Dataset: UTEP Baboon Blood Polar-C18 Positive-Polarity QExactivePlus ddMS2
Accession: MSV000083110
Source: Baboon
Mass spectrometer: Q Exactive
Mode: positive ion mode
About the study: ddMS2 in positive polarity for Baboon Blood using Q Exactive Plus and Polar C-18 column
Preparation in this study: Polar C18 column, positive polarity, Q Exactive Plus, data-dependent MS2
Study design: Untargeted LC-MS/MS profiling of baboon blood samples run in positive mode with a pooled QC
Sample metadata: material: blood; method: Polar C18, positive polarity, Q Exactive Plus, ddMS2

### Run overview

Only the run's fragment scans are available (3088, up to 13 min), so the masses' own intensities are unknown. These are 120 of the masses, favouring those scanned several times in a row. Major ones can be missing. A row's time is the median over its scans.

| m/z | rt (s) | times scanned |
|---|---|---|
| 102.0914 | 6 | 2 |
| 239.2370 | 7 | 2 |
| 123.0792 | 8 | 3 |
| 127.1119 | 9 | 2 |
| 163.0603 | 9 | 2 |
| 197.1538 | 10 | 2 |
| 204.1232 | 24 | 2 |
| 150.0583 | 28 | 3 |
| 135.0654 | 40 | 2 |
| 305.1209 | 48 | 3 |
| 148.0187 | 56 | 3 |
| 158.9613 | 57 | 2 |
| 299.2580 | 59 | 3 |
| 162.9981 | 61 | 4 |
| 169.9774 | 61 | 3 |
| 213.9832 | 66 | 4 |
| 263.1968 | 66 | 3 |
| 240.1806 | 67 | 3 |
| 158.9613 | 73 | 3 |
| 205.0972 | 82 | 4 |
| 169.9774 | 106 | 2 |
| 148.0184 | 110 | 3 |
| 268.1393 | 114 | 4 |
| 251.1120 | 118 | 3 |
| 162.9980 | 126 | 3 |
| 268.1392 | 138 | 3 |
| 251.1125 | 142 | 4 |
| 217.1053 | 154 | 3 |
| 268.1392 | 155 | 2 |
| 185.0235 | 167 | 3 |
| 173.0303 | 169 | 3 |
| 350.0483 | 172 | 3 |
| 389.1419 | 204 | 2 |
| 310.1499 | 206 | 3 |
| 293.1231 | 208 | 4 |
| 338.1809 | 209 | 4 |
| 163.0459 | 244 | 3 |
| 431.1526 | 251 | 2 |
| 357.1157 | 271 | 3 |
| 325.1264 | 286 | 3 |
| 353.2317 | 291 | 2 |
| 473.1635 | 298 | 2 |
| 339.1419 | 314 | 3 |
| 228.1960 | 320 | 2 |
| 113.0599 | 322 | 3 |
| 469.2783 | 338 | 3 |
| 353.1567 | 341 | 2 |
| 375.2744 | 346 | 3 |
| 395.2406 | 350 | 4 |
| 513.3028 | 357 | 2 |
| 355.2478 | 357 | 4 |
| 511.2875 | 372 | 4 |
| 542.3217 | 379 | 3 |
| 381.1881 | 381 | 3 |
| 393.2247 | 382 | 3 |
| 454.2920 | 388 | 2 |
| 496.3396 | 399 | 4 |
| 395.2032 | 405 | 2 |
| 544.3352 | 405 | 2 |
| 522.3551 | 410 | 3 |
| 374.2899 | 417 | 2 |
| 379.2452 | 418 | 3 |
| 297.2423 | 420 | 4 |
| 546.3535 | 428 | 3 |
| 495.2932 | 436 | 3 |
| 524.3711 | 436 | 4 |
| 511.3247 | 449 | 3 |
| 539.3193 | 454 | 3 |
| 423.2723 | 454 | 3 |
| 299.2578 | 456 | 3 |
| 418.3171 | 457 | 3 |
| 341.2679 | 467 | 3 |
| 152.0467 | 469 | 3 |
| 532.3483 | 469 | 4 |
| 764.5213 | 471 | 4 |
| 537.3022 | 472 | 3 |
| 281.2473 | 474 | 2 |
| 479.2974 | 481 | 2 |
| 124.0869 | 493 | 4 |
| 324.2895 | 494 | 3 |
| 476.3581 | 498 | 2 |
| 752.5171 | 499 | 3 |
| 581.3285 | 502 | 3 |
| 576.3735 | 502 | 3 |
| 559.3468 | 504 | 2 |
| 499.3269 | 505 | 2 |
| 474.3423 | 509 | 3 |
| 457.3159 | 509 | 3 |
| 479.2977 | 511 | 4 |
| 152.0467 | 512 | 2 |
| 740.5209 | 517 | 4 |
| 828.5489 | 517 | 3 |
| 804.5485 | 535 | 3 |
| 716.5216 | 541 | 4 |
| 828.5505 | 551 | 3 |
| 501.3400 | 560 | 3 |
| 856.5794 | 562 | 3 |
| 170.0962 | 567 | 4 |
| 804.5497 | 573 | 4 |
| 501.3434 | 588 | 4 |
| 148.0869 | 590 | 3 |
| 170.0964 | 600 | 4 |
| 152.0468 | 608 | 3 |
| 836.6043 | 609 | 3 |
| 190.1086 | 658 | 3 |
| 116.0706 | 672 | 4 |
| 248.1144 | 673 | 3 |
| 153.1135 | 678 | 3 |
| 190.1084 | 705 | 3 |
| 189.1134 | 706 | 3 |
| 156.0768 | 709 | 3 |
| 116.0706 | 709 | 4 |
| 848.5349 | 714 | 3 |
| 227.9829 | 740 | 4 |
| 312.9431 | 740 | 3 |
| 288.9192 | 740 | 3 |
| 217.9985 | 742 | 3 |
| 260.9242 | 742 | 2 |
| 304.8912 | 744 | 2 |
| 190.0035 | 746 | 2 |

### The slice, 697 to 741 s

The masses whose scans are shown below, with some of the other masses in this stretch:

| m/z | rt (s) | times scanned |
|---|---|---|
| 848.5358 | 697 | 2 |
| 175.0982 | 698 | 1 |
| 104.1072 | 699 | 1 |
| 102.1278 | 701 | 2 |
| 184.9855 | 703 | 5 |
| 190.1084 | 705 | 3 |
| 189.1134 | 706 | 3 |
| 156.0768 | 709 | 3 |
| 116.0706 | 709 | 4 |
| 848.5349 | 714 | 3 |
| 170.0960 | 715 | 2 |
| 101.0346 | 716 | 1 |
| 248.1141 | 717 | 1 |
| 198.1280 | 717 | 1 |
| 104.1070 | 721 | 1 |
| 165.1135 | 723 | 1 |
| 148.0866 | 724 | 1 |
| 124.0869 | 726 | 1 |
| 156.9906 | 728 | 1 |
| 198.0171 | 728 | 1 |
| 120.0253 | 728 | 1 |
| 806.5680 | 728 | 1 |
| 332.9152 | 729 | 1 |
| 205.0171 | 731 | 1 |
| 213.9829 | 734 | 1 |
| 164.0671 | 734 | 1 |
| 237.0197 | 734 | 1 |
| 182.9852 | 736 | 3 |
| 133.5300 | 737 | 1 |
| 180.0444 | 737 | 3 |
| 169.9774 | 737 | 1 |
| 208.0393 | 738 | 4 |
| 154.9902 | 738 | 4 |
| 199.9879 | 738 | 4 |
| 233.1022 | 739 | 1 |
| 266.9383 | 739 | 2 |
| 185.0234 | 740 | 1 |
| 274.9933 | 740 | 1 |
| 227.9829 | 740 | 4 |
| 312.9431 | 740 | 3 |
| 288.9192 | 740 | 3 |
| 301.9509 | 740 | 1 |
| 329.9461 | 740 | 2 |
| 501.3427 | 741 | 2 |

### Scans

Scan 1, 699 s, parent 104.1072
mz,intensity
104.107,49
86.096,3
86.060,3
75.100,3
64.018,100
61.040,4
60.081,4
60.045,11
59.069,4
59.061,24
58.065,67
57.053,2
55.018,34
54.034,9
Ion formula C5H14NO+; adduct and structure open.

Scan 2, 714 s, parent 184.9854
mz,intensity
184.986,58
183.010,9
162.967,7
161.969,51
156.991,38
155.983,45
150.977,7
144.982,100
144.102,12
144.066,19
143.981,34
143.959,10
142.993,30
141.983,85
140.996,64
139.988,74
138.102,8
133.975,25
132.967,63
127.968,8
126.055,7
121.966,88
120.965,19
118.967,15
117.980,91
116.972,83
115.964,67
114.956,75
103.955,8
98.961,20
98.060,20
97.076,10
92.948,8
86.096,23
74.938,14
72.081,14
Likely inorganic or metal-containing ion. Estimated probability 0.80.

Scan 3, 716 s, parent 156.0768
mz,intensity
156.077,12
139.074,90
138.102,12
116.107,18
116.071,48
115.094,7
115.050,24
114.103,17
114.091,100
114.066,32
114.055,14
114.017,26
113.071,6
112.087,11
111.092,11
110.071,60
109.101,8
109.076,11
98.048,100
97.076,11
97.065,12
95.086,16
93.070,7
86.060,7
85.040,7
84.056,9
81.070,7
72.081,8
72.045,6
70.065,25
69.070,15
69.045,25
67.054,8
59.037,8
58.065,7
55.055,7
Ion C6H10N3O2+, likely [M+H]+ of C6H9N3O2; structure open. Estimated probability 0.77.
Candidates for C6H9N3O2 [M+H]+, with the chance of each:
- 0.28 histidine, NC(Cc1c[nH]cn1)C(=O)O
- 0.72 other
Annotated peaks:
- 156.077 C6H10N3O2+ precursor
- 139.074 C6H9N3O+•
- 116.071 C5H10NO2+ (CN2 lost)
- 115.050 C4H7N2O2+ (C2H3N lost)
- 114.066 C4H8N3O+ (C2H2O lost)
- 114.055 C5H8NO2+ (CH2N2 lost)
- 113.071 C5H9N2O+ (HNCO lost)
- 112.087 C5H10N3+ (CO2 lost)
- 110.071 C5H8N3+ (CH2O2 lost)
- 97.076 C5H9N2+ (CHNO2 lost)
- 86.060 C4H8NO+ (C2H2N2O lost)
- 85.040 C3H5N2O+ (C3H5NO lost)
- 84.056 C3H6N3+ (C3H4O2 lost)
- 72.081 C4H10N+ (C2N2O2 lost)
- 72.045 C3H6NO+ (C3H4N2O lost)
- 70.065 C4H8N+ (C2H2N2O2 lost)
- 69.070 C5H9+ (CHN3O2 lost)
- 69.045 C3H5N2+ (C3H5NO2 lost)
- 67.054 C5H7+ (CH3N3O2 lost)
- 58.065 C3H8N+ (C3H2N2O2 lost)
- 55.055 C4H7+

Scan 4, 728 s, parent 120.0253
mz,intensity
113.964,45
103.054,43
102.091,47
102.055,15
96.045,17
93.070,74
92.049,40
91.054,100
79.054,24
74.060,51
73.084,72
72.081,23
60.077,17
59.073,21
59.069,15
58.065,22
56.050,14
Unassigned.

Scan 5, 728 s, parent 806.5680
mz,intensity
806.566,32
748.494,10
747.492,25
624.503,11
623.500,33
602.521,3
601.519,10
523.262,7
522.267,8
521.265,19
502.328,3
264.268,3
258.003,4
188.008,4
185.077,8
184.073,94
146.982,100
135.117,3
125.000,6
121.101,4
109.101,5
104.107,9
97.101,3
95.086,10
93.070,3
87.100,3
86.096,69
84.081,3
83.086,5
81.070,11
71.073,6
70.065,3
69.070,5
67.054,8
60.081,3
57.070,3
Tentative composition C44H82NNaO8P+. Estimated probability 0.88.
Annotated peaks:
- 806.566 C44H82NNaO8P+ precursor
- 747.492 C41H73NaO8P+ (C3H9N lost)
- 521.265 C26H43NaO7P+
- 188.008 C4H8NNaO4P+
- 146.982 C2H5NaO4P+
- 109.101 C8H13+
- 104.107 C5H14NO+
- 95.086 C7H11+
- 86.096 C5H12N+
- 83.086 C6H11+
- 81.070 C6H9+
- 69.070 C5H9+
- 67.054 C5H7+

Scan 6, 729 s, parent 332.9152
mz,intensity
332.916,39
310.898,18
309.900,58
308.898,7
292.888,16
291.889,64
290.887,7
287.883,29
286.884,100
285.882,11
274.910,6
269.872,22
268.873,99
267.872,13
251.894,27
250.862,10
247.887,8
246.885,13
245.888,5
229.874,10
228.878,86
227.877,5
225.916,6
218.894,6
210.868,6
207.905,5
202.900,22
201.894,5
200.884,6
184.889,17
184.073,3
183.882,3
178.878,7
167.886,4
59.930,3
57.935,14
Likely inorganic or metal-containing ion. Estimated probability 0.80.

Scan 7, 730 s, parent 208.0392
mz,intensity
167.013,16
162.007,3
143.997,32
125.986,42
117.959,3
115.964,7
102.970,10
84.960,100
Reads as calcium adduct ion (CaC7H10N3O2+). Estimated probability 0.80.

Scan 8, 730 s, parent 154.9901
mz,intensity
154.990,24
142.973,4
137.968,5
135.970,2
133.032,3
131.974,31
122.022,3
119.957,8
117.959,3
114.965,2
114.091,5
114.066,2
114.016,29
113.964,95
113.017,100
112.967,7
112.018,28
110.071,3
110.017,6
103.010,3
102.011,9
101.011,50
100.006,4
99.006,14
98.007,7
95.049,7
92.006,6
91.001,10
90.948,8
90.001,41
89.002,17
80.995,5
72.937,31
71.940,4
Reads as iron adduct ion (FeC4H7N2O+). Estimated probability 0.91.

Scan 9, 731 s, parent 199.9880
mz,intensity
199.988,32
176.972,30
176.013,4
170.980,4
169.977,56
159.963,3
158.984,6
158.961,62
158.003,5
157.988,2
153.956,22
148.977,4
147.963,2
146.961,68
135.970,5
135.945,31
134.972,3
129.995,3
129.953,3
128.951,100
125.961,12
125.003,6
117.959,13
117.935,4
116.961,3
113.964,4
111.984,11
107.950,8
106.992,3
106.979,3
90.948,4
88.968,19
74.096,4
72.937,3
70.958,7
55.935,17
Likely inorganic or metal-containing ion. Estimated probability 0.80.

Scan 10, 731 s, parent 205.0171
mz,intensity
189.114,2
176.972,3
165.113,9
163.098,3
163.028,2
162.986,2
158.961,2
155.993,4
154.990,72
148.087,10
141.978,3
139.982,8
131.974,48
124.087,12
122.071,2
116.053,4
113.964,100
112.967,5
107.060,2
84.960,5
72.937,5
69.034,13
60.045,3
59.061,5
Reads as iron adduct ion (FeC7H9N4+). Estimated probability 0.87.

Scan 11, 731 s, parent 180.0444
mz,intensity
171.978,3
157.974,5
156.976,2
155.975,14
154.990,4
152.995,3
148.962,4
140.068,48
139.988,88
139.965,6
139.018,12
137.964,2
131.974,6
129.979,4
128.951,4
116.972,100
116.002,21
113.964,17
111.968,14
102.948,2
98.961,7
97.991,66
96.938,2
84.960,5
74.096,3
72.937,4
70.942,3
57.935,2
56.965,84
Reads as calcium adduct ion (CaC6H10N3O+). This scan alone may not settle the call. Estimated probability 0.92.

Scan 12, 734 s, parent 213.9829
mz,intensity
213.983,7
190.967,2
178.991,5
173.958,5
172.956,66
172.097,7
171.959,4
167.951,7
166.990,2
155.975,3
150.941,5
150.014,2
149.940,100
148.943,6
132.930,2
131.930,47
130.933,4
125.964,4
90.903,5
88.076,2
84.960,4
Likely inorganic or metal-containing ion. Estimated probability 0.80.

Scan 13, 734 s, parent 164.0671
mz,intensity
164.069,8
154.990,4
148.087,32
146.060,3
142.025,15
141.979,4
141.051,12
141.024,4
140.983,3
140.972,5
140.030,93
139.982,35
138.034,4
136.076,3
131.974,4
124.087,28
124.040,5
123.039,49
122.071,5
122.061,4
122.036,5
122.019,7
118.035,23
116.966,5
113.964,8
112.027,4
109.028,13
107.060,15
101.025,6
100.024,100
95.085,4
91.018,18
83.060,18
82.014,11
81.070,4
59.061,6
Small ions: 59.061 C2H7N2+.

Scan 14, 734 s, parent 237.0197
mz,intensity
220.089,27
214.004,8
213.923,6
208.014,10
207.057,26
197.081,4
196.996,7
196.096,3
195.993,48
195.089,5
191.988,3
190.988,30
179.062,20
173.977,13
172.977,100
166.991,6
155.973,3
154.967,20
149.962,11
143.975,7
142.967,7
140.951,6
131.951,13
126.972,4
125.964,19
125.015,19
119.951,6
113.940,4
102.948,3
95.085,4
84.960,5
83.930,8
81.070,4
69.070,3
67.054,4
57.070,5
Likely inorganic or metal-containing ion. Estimated probability 0.80.

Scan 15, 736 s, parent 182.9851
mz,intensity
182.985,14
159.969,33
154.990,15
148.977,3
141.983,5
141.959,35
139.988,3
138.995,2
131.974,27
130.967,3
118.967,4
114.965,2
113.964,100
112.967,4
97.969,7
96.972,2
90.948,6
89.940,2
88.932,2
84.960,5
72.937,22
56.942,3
Likely inorganic or metal-containing ion. Estimated probability 0.80.

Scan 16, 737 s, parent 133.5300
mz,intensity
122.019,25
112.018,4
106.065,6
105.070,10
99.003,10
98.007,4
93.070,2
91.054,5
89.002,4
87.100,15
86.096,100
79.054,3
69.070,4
Unassigned.

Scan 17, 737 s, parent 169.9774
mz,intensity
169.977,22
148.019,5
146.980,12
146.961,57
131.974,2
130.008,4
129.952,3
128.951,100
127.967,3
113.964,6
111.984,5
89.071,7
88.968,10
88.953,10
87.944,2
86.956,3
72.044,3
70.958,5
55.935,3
Likely inorganic or metal-containing ion. Estimated probability 0.80.

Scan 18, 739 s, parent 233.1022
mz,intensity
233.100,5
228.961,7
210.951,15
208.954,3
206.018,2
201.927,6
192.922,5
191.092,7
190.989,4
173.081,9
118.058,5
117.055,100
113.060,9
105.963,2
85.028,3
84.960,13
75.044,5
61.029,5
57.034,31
Ion formula C10H17O6+; adduct and structure open. Estimated probability 1.00.
Annotated peaks:
- 233.100 C10H17O6+ precursor
- 191.092 C8H15O5+ (C2H2O lost)
- 173.081 C8H13O4+ (C2H4O2 lost)
- 117.055 C5H9O3+
- 113.060 C6H9O2+
- 75.044 C3H7O2+
- 61.029 C2H5O2+
- 57.034 C3H5O+

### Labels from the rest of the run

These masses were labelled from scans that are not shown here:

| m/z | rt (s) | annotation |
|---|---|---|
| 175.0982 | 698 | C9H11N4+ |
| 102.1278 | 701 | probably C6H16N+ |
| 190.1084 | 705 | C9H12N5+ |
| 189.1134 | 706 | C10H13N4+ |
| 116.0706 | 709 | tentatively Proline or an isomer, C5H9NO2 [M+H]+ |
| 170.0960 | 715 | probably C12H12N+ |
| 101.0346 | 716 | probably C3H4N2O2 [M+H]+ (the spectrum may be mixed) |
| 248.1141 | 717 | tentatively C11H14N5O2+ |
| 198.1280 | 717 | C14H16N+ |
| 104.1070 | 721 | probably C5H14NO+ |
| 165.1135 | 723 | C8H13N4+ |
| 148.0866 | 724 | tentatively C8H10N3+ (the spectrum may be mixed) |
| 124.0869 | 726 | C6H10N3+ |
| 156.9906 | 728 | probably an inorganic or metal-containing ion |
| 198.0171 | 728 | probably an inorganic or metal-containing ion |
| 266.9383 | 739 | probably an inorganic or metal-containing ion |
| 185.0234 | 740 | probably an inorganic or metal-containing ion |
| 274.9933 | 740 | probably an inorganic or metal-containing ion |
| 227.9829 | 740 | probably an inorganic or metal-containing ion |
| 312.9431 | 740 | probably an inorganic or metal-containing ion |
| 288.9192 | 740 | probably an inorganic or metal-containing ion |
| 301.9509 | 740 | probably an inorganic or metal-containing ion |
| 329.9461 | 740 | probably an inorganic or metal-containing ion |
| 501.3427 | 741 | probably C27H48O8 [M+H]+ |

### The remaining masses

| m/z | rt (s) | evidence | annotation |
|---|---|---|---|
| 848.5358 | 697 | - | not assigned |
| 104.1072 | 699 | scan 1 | probably C5H14NO+ |
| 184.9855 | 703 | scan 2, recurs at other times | probably an inorganic or metal-containing ion (perhaps background, or a peak's tail) |
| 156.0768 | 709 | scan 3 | probably C6H9N3O2 [M+H]+ |
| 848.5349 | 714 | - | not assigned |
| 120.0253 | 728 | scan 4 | not assigned |
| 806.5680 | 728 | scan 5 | tentatively C44H82NNaO8P+ |
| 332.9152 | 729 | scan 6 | probably an inorganic or metal-containing ion |
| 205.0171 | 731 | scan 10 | probably an iron adduct ion |
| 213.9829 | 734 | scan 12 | probably an inorganic or metal-containing ion |
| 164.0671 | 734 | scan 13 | not assigned |
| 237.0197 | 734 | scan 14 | probably an inorganic or metal-containing ion |
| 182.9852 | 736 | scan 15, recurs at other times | probably an inorganic or metal-containing ion (perhaps background, or a peak's tail) |
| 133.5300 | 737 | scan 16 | not assigned |
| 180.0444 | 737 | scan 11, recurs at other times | probably a calcium adduct ion (perhaps background, or a peak's tail) |
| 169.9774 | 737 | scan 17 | probably an inorganic or metal-containing ion |
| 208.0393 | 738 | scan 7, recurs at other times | probably a calcium adduct ion (perhaps background, or a peak's tail) |
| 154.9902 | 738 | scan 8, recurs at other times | probably an iron adduct ion (perhaps background, or a peak's tail) |
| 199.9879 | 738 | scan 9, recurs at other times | probably an inorganic or metal-containing ion (perhaps background, or a peak's tail) |
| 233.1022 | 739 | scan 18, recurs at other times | C10H17O6+ (perhaps background, or a peak's tail) |